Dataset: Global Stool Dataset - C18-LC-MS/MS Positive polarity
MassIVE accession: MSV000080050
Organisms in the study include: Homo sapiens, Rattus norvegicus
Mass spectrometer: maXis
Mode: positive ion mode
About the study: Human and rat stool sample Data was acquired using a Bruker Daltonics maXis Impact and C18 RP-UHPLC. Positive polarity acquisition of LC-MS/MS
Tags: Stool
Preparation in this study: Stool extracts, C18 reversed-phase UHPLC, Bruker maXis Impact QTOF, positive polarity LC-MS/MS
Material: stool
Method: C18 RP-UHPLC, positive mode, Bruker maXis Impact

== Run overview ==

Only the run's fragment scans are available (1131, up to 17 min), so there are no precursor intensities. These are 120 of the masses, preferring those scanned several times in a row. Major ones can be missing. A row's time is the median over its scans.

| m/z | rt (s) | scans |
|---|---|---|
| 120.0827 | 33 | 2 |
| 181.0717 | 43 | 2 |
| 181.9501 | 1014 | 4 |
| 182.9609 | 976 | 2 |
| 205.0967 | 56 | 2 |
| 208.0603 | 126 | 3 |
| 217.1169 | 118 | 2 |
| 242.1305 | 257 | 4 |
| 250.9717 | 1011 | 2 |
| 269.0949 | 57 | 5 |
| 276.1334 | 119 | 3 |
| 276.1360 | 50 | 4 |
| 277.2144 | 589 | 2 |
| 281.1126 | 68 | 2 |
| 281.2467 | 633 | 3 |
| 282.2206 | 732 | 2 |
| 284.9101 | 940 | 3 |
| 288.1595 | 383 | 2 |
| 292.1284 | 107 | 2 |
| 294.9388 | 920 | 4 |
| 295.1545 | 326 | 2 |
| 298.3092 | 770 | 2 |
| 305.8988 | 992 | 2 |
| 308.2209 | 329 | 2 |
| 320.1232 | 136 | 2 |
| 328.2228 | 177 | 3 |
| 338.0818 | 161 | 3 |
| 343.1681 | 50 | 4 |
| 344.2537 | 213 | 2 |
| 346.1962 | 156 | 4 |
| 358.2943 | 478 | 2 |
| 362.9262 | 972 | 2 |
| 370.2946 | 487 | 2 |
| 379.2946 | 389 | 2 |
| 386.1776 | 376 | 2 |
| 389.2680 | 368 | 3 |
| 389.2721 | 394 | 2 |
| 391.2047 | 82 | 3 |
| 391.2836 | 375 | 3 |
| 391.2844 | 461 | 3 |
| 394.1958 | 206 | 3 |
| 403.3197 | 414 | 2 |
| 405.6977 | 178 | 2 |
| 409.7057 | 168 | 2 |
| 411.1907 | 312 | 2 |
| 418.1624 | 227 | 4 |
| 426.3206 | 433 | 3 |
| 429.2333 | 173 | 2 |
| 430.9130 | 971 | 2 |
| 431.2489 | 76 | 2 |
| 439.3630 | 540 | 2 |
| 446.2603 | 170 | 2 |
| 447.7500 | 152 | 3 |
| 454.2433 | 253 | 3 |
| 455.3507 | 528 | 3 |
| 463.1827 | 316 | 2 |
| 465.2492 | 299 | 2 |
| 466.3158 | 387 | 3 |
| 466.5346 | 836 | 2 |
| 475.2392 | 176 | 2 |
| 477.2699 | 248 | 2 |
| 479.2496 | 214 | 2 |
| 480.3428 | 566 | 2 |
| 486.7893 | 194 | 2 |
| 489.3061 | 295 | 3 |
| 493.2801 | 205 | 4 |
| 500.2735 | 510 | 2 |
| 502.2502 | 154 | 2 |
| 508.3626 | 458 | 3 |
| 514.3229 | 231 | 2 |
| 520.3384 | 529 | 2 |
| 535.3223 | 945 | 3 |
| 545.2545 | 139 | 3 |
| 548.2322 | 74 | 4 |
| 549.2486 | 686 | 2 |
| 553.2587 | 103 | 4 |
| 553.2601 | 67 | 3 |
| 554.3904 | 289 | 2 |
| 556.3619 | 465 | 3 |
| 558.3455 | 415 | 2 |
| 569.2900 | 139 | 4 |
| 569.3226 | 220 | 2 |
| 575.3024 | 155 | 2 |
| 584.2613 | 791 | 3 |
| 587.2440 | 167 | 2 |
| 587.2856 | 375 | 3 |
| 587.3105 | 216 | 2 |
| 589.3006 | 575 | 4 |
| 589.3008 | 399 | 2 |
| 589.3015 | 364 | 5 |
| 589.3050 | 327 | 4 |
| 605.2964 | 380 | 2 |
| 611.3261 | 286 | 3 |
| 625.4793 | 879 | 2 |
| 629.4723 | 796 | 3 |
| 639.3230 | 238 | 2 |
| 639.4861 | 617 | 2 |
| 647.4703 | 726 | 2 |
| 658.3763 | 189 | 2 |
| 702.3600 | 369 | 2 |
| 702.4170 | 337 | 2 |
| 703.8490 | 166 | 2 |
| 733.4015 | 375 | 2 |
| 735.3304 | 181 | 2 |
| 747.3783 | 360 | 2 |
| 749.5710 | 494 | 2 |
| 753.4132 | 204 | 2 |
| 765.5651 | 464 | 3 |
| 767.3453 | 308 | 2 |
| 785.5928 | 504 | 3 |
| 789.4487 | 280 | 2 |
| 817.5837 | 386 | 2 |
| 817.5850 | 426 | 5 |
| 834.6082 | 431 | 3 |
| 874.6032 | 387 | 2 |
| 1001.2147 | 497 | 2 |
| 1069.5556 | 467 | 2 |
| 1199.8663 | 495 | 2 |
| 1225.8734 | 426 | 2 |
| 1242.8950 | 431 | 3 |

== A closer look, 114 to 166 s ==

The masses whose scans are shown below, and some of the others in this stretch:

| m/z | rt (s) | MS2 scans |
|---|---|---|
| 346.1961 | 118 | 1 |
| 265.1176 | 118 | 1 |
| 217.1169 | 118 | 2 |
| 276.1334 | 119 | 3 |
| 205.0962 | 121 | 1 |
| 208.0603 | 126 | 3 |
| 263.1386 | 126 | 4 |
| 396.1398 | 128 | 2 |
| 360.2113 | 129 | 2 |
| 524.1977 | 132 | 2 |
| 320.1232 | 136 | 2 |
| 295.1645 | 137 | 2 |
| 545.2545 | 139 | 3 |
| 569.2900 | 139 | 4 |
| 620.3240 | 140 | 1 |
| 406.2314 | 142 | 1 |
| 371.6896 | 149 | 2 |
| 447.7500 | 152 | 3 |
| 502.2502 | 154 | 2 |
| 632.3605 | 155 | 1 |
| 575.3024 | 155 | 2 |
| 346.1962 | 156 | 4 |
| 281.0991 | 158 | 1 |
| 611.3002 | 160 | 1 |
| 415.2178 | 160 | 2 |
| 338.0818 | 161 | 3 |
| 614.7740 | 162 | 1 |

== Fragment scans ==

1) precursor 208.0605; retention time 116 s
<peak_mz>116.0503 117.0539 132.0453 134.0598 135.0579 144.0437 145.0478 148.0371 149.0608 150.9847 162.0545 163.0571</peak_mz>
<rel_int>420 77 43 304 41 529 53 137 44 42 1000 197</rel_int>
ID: Ion formula probably C10H10NO4+. This scan alone may not settle the call.
Assigned peaks:
- 134.0598 C8H8NO+ (loss of C2H2O3)
- 144.0437 C9H6NO+ (loss of CH2O2 + H2O)
- 162.0545 C9H8NO2+ (loss of CH2O2)

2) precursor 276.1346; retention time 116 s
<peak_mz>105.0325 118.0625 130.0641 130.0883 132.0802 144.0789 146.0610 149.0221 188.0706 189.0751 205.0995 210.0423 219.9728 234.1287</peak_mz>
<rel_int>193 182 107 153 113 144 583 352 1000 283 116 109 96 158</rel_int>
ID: Ion formula probably C14H18N3O3+.
Assigned peaks:
- 105.0325 C7H5O+ (loss of C7H13N3O2)
- 130.0641 C9H8N+ (loss of C5H10N2O3)
- 132.0802 C9H10N+ (loss of C5H8N2O3)
- 149.0221 C8H5O3+ (loss of C6H13N3)
- 188.0706 C11H10NO2+ (loss of C3H8N2O)

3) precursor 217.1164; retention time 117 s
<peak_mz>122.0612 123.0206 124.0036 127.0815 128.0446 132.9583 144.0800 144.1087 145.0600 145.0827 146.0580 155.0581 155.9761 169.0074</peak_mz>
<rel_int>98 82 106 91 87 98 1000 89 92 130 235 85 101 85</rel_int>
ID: Low-mass fragments fit 145.0600 C5H9N2O3+. No confident formula. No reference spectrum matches.

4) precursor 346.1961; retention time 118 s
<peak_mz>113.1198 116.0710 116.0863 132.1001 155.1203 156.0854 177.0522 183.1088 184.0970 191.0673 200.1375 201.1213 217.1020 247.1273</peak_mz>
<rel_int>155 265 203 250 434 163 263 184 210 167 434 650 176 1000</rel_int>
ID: Precursor loses C6H10O4 to 200.1375. Low-mass fragments fit 116.0710 C5H10NO2+. No confident formula. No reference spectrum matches.

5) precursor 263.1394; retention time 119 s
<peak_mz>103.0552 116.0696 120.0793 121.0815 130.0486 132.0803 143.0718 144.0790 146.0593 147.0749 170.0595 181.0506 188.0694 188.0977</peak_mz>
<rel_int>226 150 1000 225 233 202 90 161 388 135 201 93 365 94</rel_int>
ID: Likely formula C14H18N2O3 ([M+H]+, ion C14H19N2O3+).
Assigned peaks:
- 116.0696 C5H10NO2+ (loss of C9H9NO)
- 120.0793 C8H10N+ (loss of C6H9NO3)
- 130.0486 C5H8NO3+ (loss of C9H11N)
- 132.0803 C9H10N+ (loss of C5H9NO3)
- 146.0593 C9H8NO+ (loss of C5H11NO2)
- 147.0749 C5H11N2O3+ (loss of C9H8)
- 170.0595 C11H8NO+
- 188.0694 C11H10NO2+ (loss of C3H9NO)

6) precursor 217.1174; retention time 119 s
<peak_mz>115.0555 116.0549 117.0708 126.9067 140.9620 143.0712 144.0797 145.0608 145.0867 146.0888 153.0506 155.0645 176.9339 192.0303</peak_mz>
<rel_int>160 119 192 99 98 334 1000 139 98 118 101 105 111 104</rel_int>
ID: No confident formula. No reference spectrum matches.

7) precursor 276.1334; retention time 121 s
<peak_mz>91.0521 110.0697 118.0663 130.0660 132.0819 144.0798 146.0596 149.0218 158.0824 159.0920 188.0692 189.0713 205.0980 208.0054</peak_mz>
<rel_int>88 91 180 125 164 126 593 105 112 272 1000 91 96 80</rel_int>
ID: Likely formula C14H17N3O3 ([M+H]+, ion C14H18N3O3+).
Assigned peaks:
- 144.0798 C10H10N+ (loss of C4H8N2O3)
- 146.0596 C9H8NO+ (loss of C5H10N2O2)
- 158.0824 C10H10N2+•
- 159.0920 C10H11N2+ (loss of C4H7NO3)
- 188.0692 C11H10NO2+ (loss of C3H8N2O)

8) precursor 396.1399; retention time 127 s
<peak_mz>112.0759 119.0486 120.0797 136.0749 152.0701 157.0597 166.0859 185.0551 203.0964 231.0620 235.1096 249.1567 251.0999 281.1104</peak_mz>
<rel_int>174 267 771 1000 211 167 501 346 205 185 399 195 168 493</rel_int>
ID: Low-mass fragments fit 157.0597 C6H9N2O3+, 120.0797 C8H10N+, 112.0759 C6H10NO+. Often a marker: 120.0797 (phenylalanine immonium); isomers are possible. No confident formula. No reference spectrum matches.

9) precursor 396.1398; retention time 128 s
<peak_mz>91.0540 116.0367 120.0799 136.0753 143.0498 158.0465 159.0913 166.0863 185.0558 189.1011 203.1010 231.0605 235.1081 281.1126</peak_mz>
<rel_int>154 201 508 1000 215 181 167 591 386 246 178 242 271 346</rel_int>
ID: Formula candidates: C17H22N3O8+, score 0.53. If right, neutral C17H21N3O8, [M+H]+. Assuming C17H22N3O8+: fragments: 281.1126 C13H17N2O5+, 235.1081 C12H15N2O3+, 231.0605 C8H11N2O6+, 203.1010 C8H15N2O4+, 189.1011 C11H13N2O+, 185.0558 C7H9N2O4+, 166.0863 C9H12NO2+, 159.0913 C10H11N2+, 143.0498 C10H7O+, 136.0753 C8H10NO+, 120.0799 C8H10N+, 91.0540 C7H7+. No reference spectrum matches.

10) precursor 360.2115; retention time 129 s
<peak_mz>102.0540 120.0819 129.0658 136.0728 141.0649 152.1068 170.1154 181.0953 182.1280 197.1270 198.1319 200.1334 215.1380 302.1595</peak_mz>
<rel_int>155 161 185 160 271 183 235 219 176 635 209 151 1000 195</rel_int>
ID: Ion formula probably C16H30N3O6+. This scan alone may not settle the call.
Assigned peaks:
- 102.0540 C4H8NO2+
- 129.0658 C5H9N2O2+
- 141.0649 C6H9N2O2+
- 152.1068 C9H14NO+
- 182.1280 C9H16N3O+ (loss of C7H14O5)
- 197.1270 C10H17N2O2+ (loss of C6H13NO4)
- 215.1380 C10H19N2O3+ (loss of C6H11NO3)
- 302.1595 C14H24NO6+ (loss of C2H6N2)

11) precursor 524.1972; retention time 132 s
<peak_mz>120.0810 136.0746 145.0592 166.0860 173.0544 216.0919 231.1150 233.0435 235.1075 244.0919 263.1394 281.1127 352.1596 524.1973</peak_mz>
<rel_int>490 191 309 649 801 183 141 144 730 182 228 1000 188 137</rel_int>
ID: Low-mass fragments fit 173.0544 C6H9N2O4+, 120.0810 C8H10N+. Often a marker: 120.0810 (phenylalanine immonium); isomers are possible. No confident formula. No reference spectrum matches.

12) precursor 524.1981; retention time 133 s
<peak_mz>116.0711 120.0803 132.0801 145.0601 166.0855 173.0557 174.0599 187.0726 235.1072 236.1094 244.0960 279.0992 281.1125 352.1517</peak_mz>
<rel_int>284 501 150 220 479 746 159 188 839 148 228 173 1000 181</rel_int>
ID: Low-mass fragments fit 145.0601 C5H9N2O3+, 132.0801 C9H10N+, 120.0803 C8H10N+, 116.0711 C5H10NO2+. Often a marker: 120.0803 (phenylalanine immonium); isomers are possible. No confident formula. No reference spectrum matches.

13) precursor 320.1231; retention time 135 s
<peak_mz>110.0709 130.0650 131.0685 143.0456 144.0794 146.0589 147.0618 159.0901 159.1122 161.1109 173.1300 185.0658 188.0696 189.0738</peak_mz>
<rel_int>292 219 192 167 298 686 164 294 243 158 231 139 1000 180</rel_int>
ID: Likely formula C15H17N3O5 ([M+H]+, ion C15H18N3O5+).
Assigned peaks:
- 110.0709 C5H8N3+
- 130.0650 C9H8N+ (loss of C6H10N2O5)
- 143.0456 C5H7N2O3+ (loss of C10H11NO2)
- 144.0794 C10H10N+ (loss of C5H8N2O5)
- 146.0589 C9H8NO+ (loss of C6H10N2O4)
- 159.0901 C10H11N2+ (loss of C5H7NO5)
- 188.0696 C11H10NO2+ (loss of C4H8N2O3)
Candidates for C15H17N3O5 [M+H]+, with the chance of each:
- O=C(CCC(=O)NC(Cc1c[nH]c2ccccc12)C(=O)O)NO (0.20)
- aspartyltryptophan, NC(CC(=O)O)C(=O)NC(Cc1c[nH]c2ccccc12)C(=O)O (0.10)
- Tryptophyl-Aspartate, NC(Cc1c[nH]c2ccccc12)C(=O)NC(CC(=O)O)C(=O)O (0.07)
- COC(=O)NCC(=O)NC(Cc1c[nH]c2ccccc12)C(=O)O (0.05)
- NC(CC(=O)NC(Cc1c[nH]c2ccccc12)C(=O)O)C(=O)O (0.04)
- none of these (0.54)

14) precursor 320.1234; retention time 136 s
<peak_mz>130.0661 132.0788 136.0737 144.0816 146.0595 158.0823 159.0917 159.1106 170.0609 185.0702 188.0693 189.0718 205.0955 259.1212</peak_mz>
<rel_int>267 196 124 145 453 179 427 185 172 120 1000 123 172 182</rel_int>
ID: Likely formula C15H17N3O5 ([M+H]+, ion C15H18N3O5+).
Assigned peaks:
- 146.0595 C9H8NO+ (loss of C6H10N2O4)
- 158.0823 C10H10N2+•
- 159.0917 C10H11N2+ (loss of C5H7NO5)
- 185.0702 C11H9N2O+ (loss of C4H9NO4)
- 188.0693 C11H10NO2+ (loss of C4H8N2O3)
- 205.0955 C11H13N2O2+ (loss of C4H5NO3)
Candidates for C15H17N3O5 [M+H]+, with the chance of each:
- NC(CC(=O)NC(Cc1c[nH]c2ccccc12)C(=O)O)C(=O)O (0.20)
- aspartyltryptophan, NC(CC(=O)O)C(=O)NC(Cc1c[nH]c2ccccc12)C(=O)O (0.08)
- none of these (0.72)

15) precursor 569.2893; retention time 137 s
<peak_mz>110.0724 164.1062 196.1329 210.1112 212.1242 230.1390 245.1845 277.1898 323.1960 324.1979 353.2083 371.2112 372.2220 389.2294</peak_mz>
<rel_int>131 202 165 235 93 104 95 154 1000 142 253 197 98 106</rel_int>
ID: No confident formula. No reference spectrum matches.

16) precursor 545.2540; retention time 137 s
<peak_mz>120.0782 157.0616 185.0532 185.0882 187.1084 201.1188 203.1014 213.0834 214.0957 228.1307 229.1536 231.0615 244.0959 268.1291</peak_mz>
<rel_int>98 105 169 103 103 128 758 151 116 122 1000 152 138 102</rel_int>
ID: No confident formula. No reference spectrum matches.

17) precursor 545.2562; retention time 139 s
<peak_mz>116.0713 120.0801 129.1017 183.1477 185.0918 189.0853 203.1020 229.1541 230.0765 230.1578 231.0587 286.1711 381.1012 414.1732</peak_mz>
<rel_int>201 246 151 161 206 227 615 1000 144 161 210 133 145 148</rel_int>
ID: Low-mass fragments fit 120.0801 C8H10N+, 116.0713 C5H10NO2+. Often a marker: 120.0801 (phenylalanine immonium); isomers are possible. No confident formula. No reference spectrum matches.

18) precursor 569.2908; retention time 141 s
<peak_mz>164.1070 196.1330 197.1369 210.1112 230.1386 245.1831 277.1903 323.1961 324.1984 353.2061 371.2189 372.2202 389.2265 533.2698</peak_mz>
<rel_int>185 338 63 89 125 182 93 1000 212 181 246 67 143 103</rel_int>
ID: Precursor loses 2 H2O to 533.2698, C6H12O6 to 389.2265, C12H20O10 to 245.1831. Low-mass fragments fit 164.1070 C10H14NO+. No confident formula. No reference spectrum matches.

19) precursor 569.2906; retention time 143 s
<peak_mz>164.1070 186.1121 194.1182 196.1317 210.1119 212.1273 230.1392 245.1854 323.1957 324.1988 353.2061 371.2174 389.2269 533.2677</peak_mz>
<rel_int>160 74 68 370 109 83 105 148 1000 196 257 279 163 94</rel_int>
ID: Precursor loses C6H12O6 to 389.2269, C12H20O10 to 245.1854. Low-mass fragments fit 164.1070 C10H14NO+. Formula candidates: C28H45N2O8S+, score 0.10. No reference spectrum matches.

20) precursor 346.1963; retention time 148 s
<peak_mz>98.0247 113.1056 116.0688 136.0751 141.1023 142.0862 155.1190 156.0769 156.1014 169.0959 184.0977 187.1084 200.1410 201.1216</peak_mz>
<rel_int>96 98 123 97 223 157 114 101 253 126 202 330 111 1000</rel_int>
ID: Ion formula probably C15H28N3O6+.
Assigned peaks:
- 136.0751 C8H10NO+
- 141.1023 C7H13N2O+
- 142.0862 C7H12NO2+
- 156.0769 C6H10N3O2+ (loss of C9H18O4)
- 156.1014 C8H14NO2+ (loss of C7H14N2O4)
- 169.0959 C8H13N2O2+ (loss of C7H15NO4)
- 184.0977 C12H12N2+•
- 187.1084 C8H15N2O3+ (loss of C7H13NO3)
- 201.1216 C9H17N2O3+ (loss of C6H11NO3)
Candidates for C15H27N3O6 [M+H]+, with the chance of each:
- Leu-Asp-Val, CC(C)CC(N)C(=O)NC(CC(=O)O)C(=O)NC(C(=O)O)C(C)C (0.23)
- Val-Asp-Ile, CCC(C)C(NC(=O)C(CC(=O)O)NC(=O)C(N)C(C)C)C(=O)O (0.07)
- Asp-Ile-Val, CCC(C)C(NC(=O)C(N)CC(=O)O)C(=O)NC(C(=O)O)C(C)C (0.06)
- Asp-Leu-Val, CC(C)CC(NC(=O)C(N)CC(=O)O)C(=O)NC(C(=O)O)C(C)C (0.05)
- none of these (0.59)

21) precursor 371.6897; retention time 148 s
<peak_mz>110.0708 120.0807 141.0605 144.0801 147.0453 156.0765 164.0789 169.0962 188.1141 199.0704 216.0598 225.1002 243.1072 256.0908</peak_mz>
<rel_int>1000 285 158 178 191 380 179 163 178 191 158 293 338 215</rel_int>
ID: Low-mass fragments fit 144.0801 C10H10N+, 120.0807 C8H10N+. Often a marker: 120.0807 (phenylalanine immonium); isomers are possible. No confident formula. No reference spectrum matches.

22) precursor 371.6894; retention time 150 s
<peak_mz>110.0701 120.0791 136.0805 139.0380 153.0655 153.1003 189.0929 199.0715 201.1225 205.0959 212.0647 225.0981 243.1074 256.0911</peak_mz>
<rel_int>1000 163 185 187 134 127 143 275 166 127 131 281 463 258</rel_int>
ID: No confident formula. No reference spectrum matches.

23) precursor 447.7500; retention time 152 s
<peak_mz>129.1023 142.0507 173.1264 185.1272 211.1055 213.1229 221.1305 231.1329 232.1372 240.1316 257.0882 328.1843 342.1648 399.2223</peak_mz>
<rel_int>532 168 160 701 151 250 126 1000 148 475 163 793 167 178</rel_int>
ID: Low-mass fragments fit 129.1023 C6H13N2O+. No confident formula. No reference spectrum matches.

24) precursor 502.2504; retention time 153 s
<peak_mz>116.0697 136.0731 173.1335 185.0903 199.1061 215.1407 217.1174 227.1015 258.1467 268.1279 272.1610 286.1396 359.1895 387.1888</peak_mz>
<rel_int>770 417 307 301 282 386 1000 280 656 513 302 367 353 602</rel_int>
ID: Low-mass fragments fit 116.0697 C5H10NO2+. No confident formula. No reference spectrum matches.

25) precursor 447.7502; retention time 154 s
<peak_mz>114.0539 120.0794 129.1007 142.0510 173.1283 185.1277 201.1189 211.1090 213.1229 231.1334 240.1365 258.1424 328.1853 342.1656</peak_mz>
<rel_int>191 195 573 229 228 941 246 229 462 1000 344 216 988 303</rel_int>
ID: Low-mass fragments fit 114.0539 C5H8NO2+. No confident formula. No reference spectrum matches.

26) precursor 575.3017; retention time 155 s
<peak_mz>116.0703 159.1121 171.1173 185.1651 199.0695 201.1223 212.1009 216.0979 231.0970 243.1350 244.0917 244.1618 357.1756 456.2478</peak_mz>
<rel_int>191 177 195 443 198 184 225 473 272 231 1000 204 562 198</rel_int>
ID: Low-mass fragments fit 171.1173 C13H15+, 116.0703 C5H10NO2+. No confident formula. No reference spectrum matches.

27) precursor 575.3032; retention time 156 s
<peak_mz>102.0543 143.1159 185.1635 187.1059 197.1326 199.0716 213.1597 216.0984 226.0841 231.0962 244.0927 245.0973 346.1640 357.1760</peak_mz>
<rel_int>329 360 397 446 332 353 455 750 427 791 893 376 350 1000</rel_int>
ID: Low-mass fragments fit 102.0543 C4H8NO2+. No confident formula. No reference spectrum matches.

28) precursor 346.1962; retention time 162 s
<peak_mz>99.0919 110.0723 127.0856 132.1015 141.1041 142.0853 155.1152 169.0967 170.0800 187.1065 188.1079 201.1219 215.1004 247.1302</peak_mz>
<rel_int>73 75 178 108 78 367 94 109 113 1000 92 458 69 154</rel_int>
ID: Likely formula C15H27N3O6 ([M+H]+, ion C15H28N3O6+).
Assigned peaks:
- 99.0919 C5H11N2+
- 127.0856 C6H11N2O+
- 132.1015 C6H14NO2+
- 142.0853 C7H12NO2+
- 169.0967 C8H13N2O2+ (loss of C7H15NO4)
- 170.0800 C8H12NO3+ (loss of C7H16N2O3)
- 187.1065 C8H15N2O3+ (loss of C7H13NO3)
- 201.1219 C9H17N2O3+ (loss of C6H11NO3)
- 247.1302 C13H17N3O2+•
Candidates for C15H27N3O6 [M+H]+, with the chance of each:
- Val-Asp-Ile, CCC(C)C(NC(=O)C(CC(=O)O)NC(=O)C(N)C(C)C)C(=O)O (0.22)
- Asp-Val-Leu, CC(C)CC(NC(=O)C(NC(=O)C(N)CC(=O)O)C(C)C)C(=O)O (0.08)
- Val-Asp-Leu, CC(C)CC(NC(=O)C(CC(=O)O)NC(=O)C(N)C(C)C)C(=O)O (0.07)
- Leu-Asp-Val, CC(C)CC(N)C(=O)NC(CC(=O)O)C(=O)NC(C(=O)O)C(C)C (0.07)
- none of these (0.56)

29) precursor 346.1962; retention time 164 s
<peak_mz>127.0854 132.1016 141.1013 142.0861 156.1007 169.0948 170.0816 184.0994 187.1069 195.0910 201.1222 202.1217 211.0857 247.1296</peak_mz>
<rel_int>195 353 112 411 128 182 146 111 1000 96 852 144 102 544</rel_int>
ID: Ion formula probably C15H28N3O6+.
Assigned peaks:
- 127.0854 C6H11N2O+
- 132.1016 C6H14NO2+
- 141.1013 C7H13N2O+
- 142.0861 C7H12NO2+
- 156.1007 C8H14NO2+ (loss of C7H14N2O4)
- 170.0816 C8H12NO3+ (loss of C7H16N2O3)
- 184.0994 C12H12N2+•
- 187.1069 C8H15N2O3+ (loss of C7H13NO3)
- 201.1222 C9H17N2O3+ (loss of C6H11NO3)
- 202.1217 C13H16NO+
- 247.1296 C10H19N2O5+ (loss of C5H9NO)
Candidates for C15H27N3O6 [M+H]+, with the chance of each:
- Val-Asp-Ile, CCC(C)C(NC(=O)C(CC(=O)O)NC(=O)C(N)C(C)C)C(=O)O (0.23)
- Val-Asp-Leu, CC(C)CC(NC(=O)C(CC(=O)O)NC(=O)C(N)C(C)C)C(=O)O (0.10)
- Leu-Asp-Val, CC(C)CC(N)C(=O)NC(CC(=O)O)C(=O)NC(C(=O)O)C(C)C (0.06)
- none of these (0.61)

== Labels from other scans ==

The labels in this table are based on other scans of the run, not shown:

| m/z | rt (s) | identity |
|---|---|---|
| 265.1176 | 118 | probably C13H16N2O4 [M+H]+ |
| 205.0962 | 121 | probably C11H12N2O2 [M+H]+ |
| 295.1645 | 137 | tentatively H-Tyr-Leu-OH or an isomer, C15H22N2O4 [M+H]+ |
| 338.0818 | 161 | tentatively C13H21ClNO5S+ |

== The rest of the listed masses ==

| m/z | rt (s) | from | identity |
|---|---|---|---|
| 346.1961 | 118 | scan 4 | unlabelled |
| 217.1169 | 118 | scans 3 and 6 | unlabelled |
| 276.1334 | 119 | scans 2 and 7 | probably C14H17N3O3 [M+H]+ |
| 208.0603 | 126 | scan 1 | tentatively C10H10NO4+ |
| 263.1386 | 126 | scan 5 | probably C14H18N2O3 [M+H]+ |
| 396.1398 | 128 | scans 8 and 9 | unlabelled |
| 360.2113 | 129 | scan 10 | tentatively C16H30N3O6+ |
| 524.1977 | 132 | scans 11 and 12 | unlabelled |
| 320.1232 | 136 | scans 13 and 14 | probably C15H17N3O5 [M+H]+ |
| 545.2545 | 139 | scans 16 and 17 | unlabelled |
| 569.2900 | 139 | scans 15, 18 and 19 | unlabelled |
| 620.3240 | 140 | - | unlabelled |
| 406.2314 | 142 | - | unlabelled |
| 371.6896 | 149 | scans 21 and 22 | unlabelled |
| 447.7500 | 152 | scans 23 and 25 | unlabelled |
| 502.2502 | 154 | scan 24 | unlabelled |
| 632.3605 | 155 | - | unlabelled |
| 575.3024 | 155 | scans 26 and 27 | unlabelled |
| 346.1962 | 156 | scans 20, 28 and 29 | probably C15H27N3O6 [M+H]+ |
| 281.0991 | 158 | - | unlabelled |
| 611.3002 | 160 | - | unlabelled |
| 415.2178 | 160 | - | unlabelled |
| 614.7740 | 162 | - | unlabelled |